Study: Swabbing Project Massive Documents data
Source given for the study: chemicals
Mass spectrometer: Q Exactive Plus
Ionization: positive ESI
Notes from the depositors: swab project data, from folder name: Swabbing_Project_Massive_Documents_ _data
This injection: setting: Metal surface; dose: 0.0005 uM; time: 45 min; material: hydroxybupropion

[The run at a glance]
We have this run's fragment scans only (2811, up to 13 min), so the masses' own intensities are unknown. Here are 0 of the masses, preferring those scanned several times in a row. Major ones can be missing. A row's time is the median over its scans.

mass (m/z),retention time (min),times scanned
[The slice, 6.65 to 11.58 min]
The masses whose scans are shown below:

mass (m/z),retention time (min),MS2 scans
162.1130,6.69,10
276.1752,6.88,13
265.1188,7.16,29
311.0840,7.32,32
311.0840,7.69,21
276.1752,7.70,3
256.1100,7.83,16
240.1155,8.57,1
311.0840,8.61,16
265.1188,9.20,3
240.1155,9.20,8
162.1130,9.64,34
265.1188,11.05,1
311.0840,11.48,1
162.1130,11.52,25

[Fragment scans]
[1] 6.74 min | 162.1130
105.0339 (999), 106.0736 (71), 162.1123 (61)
Best ion formula, uncertain: C7H16NO3+. Much of the strong signal is not assigned to this ion.

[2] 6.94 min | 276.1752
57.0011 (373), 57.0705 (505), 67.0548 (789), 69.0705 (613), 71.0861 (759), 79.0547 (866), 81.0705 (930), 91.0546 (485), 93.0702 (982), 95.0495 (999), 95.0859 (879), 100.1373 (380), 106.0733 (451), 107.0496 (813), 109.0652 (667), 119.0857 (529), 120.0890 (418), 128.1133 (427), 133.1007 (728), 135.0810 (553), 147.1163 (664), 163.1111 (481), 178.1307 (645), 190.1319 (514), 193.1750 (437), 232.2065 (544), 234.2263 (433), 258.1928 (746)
Best ion formula, uncertain: C20H22N+. A better scan would help confirm this.

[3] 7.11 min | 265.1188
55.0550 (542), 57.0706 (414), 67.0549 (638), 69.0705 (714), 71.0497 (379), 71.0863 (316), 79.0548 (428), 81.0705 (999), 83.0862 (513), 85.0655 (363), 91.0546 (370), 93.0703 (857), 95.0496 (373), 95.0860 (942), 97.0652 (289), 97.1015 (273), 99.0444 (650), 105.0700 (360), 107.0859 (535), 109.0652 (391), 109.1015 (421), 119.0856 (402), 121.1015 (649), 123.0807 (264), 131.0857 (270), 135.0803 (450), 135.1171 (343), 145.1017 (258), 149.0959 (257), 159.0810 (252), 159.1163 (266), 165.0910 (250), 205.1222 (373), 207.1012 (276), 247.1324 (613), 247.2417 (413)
Composition C13H17N2O4+; not identified further. A better scan would help confirm this.
Peak formulas, by exact mass: 207.1012 C12H15O3+ (CH2N2O lost); 165.0910 C10H13O2+ (C3H4N2O2 lost); 159.1163 C12H15+ (CH2N2O4 lost); 159.0810 C11H11O+ (C2H6N2O3 lost); 149.0959 C10H13O+ (C3H4N2O3 lost); 145.1017 C11H13+ (C2H4N2O4 lost); 135.1171 C10H15+ (C3H2N2O4 lost); 135.0803 C9H11O+ (C4H6N2O3 lost); 131.0857 C10H11+ (C3H6N2O4 lost); 123.0807 C8H11O+ (C5H6N2O3 lost); 119.0856 C9H11+ (C4H6N2O4 lost); 109.1015 C8H13+ (C5H4N2O4 lost); 109.0652 C7H9O+ (C6H8N2O3 lost); 107.0859 C8H11+ (C5H6N2O4 lost); 105.0700 C8H9+ (C5H8N2O4 lost); 99.0444 C5H7O2+ (C8H10N2O2 lost); 97.1015 C7H13+ (C6H4N2O4 lost); 97.0652 C6H9O+ (C7H8N2O3 lost); 95.0860 C7H11+ (C6H6N2O4 lost); 95.0496 C6H7O+ (C7H10N2O3 lost); 93.0703 C7H9+ (C6H8N2O4 lost); 91.0546 C7H7+ (C6H10N2O4 lost); 85.0655 C5H9O+ (C8H8N2O3 lost); 83.0862 C6H11+ (C7H6N2O4 lost); 81.0705 C6H9+ (C7H8N2O4 lost); 79.0548 C6H7+ (C7H10N2O4 lost); 71.0863 C5H11+ (C8H6N2O4 lost); 71.0497 C4H7O+ (C9H10N2O3 lost); 69.0705 C5H9+ (C8H8N2O4 lost); 67.0549 C5H7+ (C8H10N2O4 lost); 57.0706 C4H9+; 55.0550 C4H7+

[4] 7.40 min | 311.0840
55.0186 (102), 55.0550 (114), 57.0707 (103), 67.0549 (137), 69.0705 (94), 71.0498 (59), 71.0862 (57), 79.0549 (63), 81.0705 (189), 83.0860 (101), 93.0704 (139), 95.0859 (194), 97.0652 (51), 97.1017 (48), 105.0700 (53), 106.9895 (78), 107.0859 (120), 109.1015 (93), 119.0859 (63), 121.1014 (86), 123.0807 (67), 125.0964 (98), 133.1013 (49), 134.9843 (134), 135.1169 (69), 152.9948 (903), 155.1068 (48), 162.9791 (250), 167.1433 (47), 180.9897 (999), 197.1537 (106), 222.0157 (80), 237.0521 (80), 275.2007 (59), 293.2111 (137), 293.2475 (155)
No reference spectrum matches. No formula scored well. Small ions: 119.0859 C9H11+, 109.1015 C8H13+, 107.0859 C8H11+, 105.0700 C8H9+, 95.0859 C7H11+, 93.0704 C7H9+, 83.0860 C6H11+, 81.0705 C6H9+, 79.0549 C6H7+, 71.0862 C5H11+, 71.0498 C4H7O+, 69.0705 C5H9+, 67.0549 C5H7+, 57.0707 C4H9+, 55.0550 C4H7+, 55.0186 C3H3O+.

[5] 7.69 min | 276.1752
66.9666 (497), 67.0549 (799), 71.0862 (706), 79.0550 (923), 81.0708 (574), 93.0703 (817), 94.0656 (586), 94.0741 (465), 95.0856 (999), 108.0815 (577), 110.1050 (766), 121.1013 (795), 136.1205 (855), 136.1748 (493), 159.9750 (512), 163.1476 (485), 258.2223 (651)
Best ion formula, uncertain: C20H22N+. A better scan would help confirm this.
Peak formulas, by exact mass: 108.0815 C7H10N+ (C13H12 lost); 95.0856 C7H11+ (C13H11N lost); 94.0656 C6H8N+ (C14H14 lost); 93.0703 C7H9+ (C13H13N lost); 81.0708 C6H9+ (C14H13N lost); 79.0550 C6H7+ (C14H15N lost); 71.0862 C5H11+; 67.0549 C5H7+
Chance of each structure for C20H21N [M+H]+: 9% 1,4-dimethyl-N,N-diphenylcyclohexa-2,4-dien-1-amine, CC1=CCC(C)(N(c2ccccc2)c2ccccc2)C=C1; 3% CC1=C2C=CC3C4C=CC(=C(C#N)CCCC1)C(C=C4)C23; 3% 1,5-dimethyl-N,N-diphenylcyclohexa-2,4-dien-1-amine, CC1=CC=CC(C)(N(c2ccccc2)c2ccccc2)C1; 85% none of these

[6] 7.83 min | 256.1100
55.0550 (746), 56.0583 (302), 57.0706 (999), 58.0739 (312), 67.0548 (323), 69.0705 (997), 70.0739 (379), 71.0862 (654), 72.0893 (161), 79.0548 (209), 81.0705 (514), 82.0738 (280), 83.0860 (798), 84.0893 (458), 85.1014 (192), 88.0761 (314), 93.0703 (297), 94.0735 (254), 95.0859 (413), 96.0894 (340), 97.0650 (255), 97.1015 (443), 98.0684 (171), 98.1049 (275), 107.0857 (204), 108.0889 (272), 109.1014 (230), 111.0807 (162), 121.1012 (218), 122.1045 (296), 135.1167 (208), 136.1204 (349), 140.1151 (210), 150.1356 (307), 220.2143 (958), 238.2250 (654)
Ion C13H19ClNO2+, likely [M+H]+ of C13H18ClNO2; structure open. A better scan would help confirm this.
Peak formulas, by exact mass: 135.1167 C10H15+ (C3H4ClNO2 lost); 111.0807 C7H11O+ (C6H8ClNO lost); 109.1014 C8H13+ (C5H6ClNO2 lost); 107.0857 C8H11+ (C5H8ClNO2 lost); 97.1015 C7H13+ (C6H6ClNO2 lost); 97.0650 C6H9O+ (C7H10ClNO lost); 95.0859 C7H11+ (C6H8ClNO2 lost); 93.0703 C7H9+ (C6H10ClNO2 lost); 88.0761 C4H10NO+ (C9H9ClO lost); 85.1014 C6H13+ (C7H6ClNO2 lost); 83.0860 C6H11+ (C7H8ClNO2 lost); 81.0705 C6H9+ (C7H10ClNO2 lost); 79.0548 C6H7+ (C7H12ClNO2 lost); 71.0862 C5H11+ (C8H8ClNO2 lost); 69.0705 C5H9+ (C8H10ClNO2 lost); 67.0548 C5H7+ (C8H12ClNO2 lost); 57.0706 C4H9+ (C9H10ClNO2 lost); 55.0550 C4H7+

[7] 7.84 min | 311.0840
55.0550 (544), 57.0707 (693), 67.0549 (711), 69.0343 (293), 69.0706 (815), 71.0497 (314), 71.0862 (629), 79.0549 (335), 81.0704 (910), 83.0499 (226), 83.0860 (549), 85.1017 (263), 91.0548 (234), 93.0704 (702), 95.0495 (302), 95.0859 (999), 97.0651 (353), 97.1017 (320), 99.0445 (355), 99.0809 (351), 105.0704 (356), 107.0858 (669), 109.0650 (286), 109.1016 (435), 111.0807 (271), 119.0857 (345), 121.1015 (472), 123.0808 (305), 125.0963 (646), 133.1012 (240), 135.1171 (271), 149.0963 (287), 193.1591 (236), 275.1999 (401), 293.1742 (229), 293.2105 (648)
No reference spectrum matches. Ranked ion formulas (unconfirmed): C19H16ClO2+, score 0.40; C18H16O3P+, score 0.39. Small ions: 119.0857 C9H11+, 109.1016 C8H13+, 107.0858 C8H11+, 105.0704 C8H9+, 97.1017 C7H13+, 95.0859 C7H11+, 93.0704 C7H9+, 91.0548 C7H7+, 85.1017 C6H13+, 83.0860 C6H11+, 83.0499 C5H7O+, 81.0704 C6H9+, 79.0549 C6H7+, 71.0862 C5H11+, 69.0706 C5H9+, 69.0343 C4H5O+, 67.0549 C5H7+, 57.0707 C4H9+, 55.0550 C4H7+. Possible markers: 91.0548 (benzyl or tropylium).

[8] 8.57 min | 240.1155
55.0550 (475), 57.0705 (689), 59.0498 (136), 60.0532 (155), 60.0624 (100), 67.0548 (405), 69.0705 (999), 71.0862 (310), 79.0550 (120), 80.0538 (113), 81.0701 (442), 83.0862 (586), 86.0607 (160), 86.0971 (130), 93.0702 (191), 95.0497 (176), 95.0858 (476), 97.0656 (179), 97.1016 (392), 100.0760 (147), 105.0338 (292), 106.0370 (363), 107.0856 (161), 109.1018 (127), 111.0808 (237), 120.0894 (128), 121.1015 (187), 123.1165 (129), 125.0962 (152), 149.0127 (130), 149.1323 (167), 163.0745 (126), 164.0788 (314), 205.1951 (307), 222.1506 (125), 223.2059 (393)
Best ion formula, uncertain: C13H19ClNO+. A better scan would help confirm this.
Peak formulas, by exact mass: 149.1323 C11H17+ (C2H2ClNO lost); 125.0962 C8H13O+ (C5H6ClN lost); 123.1165 C9H15+ (C4H4ClNO lost); 111.0808 C7H11O+ (C6H8ClN lost); 109.1018 C8H13+ (C5H6ClNO lost); 107.0856 C8H11+ (C5H8ClNO lost); 105.0338 C7H5O+ (C6H14ClN lost); 100.0760 C5H10NO+ (C8H9Cl lost); 97.1016 C7H13+ (C6H6ClNO lost); 97.0656 C6H9O+ (C7H10ClN lost); 95.0858 C7H11+ (C6H8ClNO lost); 95.0497 C6H7O+ (C7H12ClN lost); 93.0702 C7H9+ (C6H10ClNO lost); 86.0971 C5H12N+ (C8H7ClO lost); 86.0607 C4H8NO+ (C9H11Cl lost); 83.0862 C6H11+ (C7H8ClNO lost); 81.0701 C6H9+ (C7H10ClNO lost); 79.0550 C6H7+ (C7H12ClNO lost); 71.0862 C5H11+ (C8H8ClNO lost); 69.0705 C5H9+ (C8H10ClNO lost); 67.0548 C5H7+ (C8H12ClNO lost); 59.0498 C3H7O+ (C10H12ClN lost); 57.0705 C4H9+ (C9H10ClNO lost); 55.0550 C4H7+ (C9H12ClNO lost)

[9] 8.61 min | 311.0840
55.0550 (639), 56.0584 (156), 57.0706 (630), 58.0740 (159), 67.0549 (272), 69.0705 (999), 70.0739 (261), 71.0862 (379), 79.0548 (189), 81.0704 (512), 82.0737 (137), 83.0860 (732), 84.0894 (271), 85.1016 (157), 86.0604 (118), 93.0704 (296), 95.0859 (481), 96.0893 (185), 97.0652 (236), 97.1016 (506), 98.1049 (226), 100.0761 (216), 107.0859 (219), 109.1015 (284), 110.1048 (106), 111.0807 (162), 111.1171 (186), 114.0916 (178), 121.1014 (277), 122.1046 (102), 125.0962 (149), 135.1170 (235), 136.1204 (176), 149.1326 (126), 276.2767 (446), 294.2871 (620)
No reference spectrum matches. No formula scored well. Small ions: 109.1015 C8H13+, 107.0859 C8H11+, 97.1016 C7H13+, 95.0859 C7H11+, 93.0704 C7H9+, 86.0604 C4H8NO+, 85.1016 C6H13+, 83.0860 C6H11+, 81.0704 C6H9+, 79.0548 C6H7+, 71.0862 C5H11+, 69.0705 C5H9+, 67.0549 C5H7+, 57.0706 C4H9+, 55.0550 C4H7+.

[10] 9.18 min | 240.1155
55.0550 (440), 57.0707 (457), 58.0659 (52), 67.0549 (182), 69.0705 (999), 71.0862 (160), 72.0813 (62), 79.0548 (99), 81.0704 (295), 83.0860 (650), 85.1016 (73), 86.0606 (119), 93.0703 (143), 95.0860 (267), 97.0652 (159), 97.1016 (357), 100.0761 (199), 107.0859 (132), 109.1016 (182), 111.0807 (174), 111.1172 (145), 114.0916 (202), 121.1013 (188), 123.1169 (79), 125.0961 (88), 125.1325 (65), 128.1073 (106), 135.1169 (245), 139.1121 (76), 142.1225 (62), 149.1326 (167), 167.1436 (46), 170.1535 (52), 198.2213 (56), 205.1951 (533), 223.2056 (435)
Best ion formula, uncertain: C13H19ClNO+.
Peak formulas, by exact mass: 167.1436 C11H19O+ (C2ClN lost); 149.1326 C11H17+ (C2H2ClNO lost); 142.1225 C8H16NO+ (C5H3Cl lost); 139.1121 C9H15O+ (C4H4ClN lost); 135.1169 C10H15+ (C3H4ClNO lost); 128.1073 C7H14NO+ (C6H5Cl lost); 125.1325 C9H17+ (C4H2ClNO lost); 125.0961 C8H13O+ (C5H6ClN lost); 123.1169 C9H15+ (C4H4ClNO lost); 114.0916 C6H12NO+ (C7H7Cl lost); 111.1172 C8H15+ (C5H4ClNO lost); 111.0807 C7H11O+ (C6H8ClN lost); 109.1016 C8H13+ (C5H6ClNO lost); 107.0859 C8H11+ (C5H8ClNO lost); 100.0761 C5H10NO+ (C8H9Cl lost); 97.1016 C7H13+ (C6H6ClNO lost); 97.0652 C6H9O+ (C7H10ClN lost); 95.0860 C7H11+ (C6H8ClNO lost); 93.0703 C7H9+ (C6H10ClNO lost); 86.0606 C4H8NO+ (C9H11Cl lost); 85.1016 C6H13+ (C7H6ClNO lost); 83.0860 C6H11+ (C7H8ClNO lost); 81.0704 C6H9+ (C7H10ClNO lost); 79.0548 C6H7+ (C7H12ClNO lost); 72.0813 C4H10N+ (C9H9ClO lost); 71.0862 C5H11+ (C8H8ClNO lost); 69.0705 C5H9+ (C8H10ClNO lost); 67.0549 C5H7+ (C8H12ClNO lost); 58.0659 C3H8N+ (C10H11ClO lost); 57.0707 C4H9+ (C9H10ClNO lost); 55.0550 C4H7+ (C9H12ClNO lost)

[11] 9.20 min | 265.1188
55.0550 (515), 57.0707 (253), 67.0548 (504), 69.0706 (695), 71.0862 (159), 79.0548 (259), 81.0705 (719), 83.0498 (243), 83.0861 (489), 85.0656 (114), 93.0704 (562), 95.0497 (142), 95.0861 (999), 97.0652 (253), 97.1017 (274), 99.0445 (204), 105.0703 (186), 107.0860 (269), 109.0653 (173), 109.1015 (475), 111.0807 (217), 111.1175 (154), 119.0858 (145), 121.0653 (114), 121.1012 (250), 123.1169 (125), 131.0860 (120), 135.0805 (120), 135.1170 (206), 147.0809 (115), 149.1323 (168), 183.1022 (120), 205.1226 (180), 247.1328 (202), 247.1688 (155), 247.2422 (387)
Composition C13H17N2O4+; not identified further. A better scan would help confirm this.
Peak formulas, by exact mass: 183.1022 C10H15O3+ (C3H2N2O lost); 149.1323 C11H17+ (C2N2O4 lost); 147.0809 C10H11O+ (C3H6N2O3 lost); 135.1170 C10H15+ (C3H2N2O4 lost); 135.0805 C9H11O+ (C4H6N2O3 lost); 131.0860 C10H11+ (C3H6N2O4 lost); 123.1169 C9H15+ (C4H2N2O4 lost); 121.0653 C8H9O+ (C5H8N2O3 lost); 119.0858 C9H11+ (C4H6N2O4 lost); 111.0807 C7H11O+ (C6H6N2O3 lost); 109.1015 C8H13+ (C5H4N2O4 lost); 109.0653 C7H9O+ (C6H8N2O3 lost); 107.0860 C8H11+ (C5H6N2O4 lost); 105.0703 C8H9+ (C5H8N2O4 lost); 99.0445 C5H7O2+ (C8H10N2O2 lost); 97.1017 C7H13+ (C6H4N2O4 lost); 97.0652 C6H9O+ (C7H8N2O3 lost); 95.0861 C7H11+ (C6H6N2O4 lost); 95.0497 C6H7O+ (C7H10N2O3 lost); 93.0704 C7H9+ (C6H8N2O4 lost); 85.0656 C5H9O+ (C8H8N2O3 lost); 83.0861 C6H11+ (C7H6N2O4 lost); 83.0498 C5H7O+ (C8H10N2O3 lost); 81.0705 C6H9+ (C7H8N2O4 lost); 79.0548 C6H7+ (C7H10N2O4 lost); 71.0862 C5H11+ (C8H6N2O4 lost); 69.0706 C5H9+ (C8H8N2O4 lost); 67.0548 C5H7+ (C8H10N2O4 lost); 57.0707 C4H9+; 55.0550 C4H7+

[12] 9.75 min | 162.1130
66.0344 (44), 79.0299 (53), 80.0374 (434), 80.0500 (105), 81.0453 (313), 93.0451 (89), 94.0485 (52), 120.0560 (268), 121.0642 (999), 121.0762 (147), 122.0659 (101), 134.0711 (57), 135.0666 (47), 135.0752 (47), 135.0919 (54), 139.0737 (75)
Composition C7H16NO3+; not identified further. A better scan would help confirm this. Much of the strong signal is not assigned to this ion.

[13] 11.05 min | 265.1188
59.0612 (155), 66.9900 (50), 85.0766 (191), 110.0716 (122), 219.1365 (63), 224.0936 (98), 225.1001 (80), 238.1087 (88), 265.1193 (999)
Best ion formula, uncertain: C13H17N2O4+. A better scan would help confirm this.
Peak formulas, by exact mass: 265.1193 C13H17N2O4+ (precursor); 238.1087 C12H16NO4+ (HCN lost); 225.1001 C11H15NO4+•; 224.0936 C11H14NO4+ (C2H3N lost); 85.0766 C4H9N2+ (C9H8O4 lost); 59.0612 C2H7N2+

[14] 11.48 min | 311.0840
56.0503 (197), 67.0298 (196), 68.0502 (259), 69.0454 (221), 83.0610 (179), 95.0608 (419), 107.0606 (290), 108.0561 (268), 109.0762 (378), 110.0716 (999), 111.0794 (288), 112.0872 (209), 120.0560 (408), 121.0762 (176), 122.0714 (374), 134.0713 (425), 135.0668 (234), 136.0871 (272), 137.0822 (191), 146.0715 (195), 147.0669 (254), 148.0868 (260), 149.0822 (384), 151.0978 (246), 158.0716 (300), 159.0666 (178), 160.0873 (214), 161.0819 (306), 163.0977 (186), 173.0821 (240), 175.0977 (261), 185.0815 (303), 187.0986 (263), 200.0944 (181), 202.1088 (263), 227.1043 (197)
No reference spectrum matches. No formula scored well. Small ions: 109.0762 C6H9N2+, 95.0608 C5H7N2+, 83.0610 C4H7N2+, 69.0454 C3H5N2+, 68.0502 C4H6N+, 67.0298 C3H3N2+, 56.0503 C3H6N+.

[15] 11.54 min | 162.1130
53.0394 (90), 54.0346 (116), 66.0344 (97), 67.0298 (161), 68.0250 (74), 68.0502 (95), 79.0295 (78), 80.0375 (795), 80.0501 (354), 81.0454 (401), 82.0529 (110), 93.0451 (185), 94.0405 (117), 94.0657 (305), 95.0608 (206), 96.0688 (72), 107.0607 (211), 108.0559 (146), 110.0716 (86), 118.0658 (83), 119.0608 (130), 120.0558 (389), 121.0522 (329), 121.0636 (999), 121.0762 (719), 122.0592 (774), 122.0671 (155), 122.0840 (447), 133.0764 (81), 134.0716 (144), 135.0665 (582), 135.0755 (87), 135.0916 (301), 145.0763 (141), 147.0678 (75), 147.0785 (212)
Best ion formula, uncertain: C7H16NO3+. This spectrum alone may not be enough to confirm it. Much of the strong signal is not assigned to this ion.

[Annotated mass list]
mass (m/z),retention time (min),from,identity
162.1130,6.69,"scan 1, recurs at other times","tentatively C7H16NO3+ (the spectrum may be mixed) (perhaps background, or a peak's tail)"
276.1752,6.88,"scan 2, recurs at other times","tentatively C20H22N+ (perhaps background, or a peak's tail)"
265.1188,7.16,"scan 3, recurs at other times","probably C13H17N2O4+ (perhaps background, or a peak's tail)"
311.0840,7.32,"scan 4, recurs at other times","unknown (perhaps background, or a peak's tail)"
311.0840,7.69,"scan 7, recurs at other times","unknown (perhaps background, or a peak's tail)"
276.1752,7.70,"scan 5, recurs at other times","tentatively C20H22N+ (perhaps background, or a peak's tail)"
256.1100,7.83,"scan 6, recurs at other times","probably C13H18ClNO2 [M+H]+ (perhaps background, or a peak's tail)"
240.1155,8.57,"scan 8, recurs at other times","tentatively C13H19ClNO+ (perhaps background, or a peak's tail)"
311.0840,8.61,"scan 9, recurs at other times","unknown (perhaps background, or a peak's tail)"
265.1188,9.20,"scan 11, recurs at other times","probably C13H17N2O4+ (perhaps background, or a peak's tail)"
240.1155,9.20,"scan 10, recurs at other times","tentatively C13H19ClNO+ (perhaps background, or a peak's tail)"
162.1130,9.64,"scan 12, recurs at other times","probably C7H16NO3+ (the spectrum may be mixed) (perhaps background, or a peak's tail)"
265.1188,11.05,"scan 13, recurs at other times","tentatively C13H17N2O4+ (perhaps background, or a peak's tail)"
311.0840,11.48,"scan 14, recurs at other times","unknown (perhaps background, or a peak's tail)"
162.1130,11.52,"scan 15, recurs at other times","tentatively C7H16NO3+ (the spectrum may be mixed) (perhaps background, or a peak's tail)"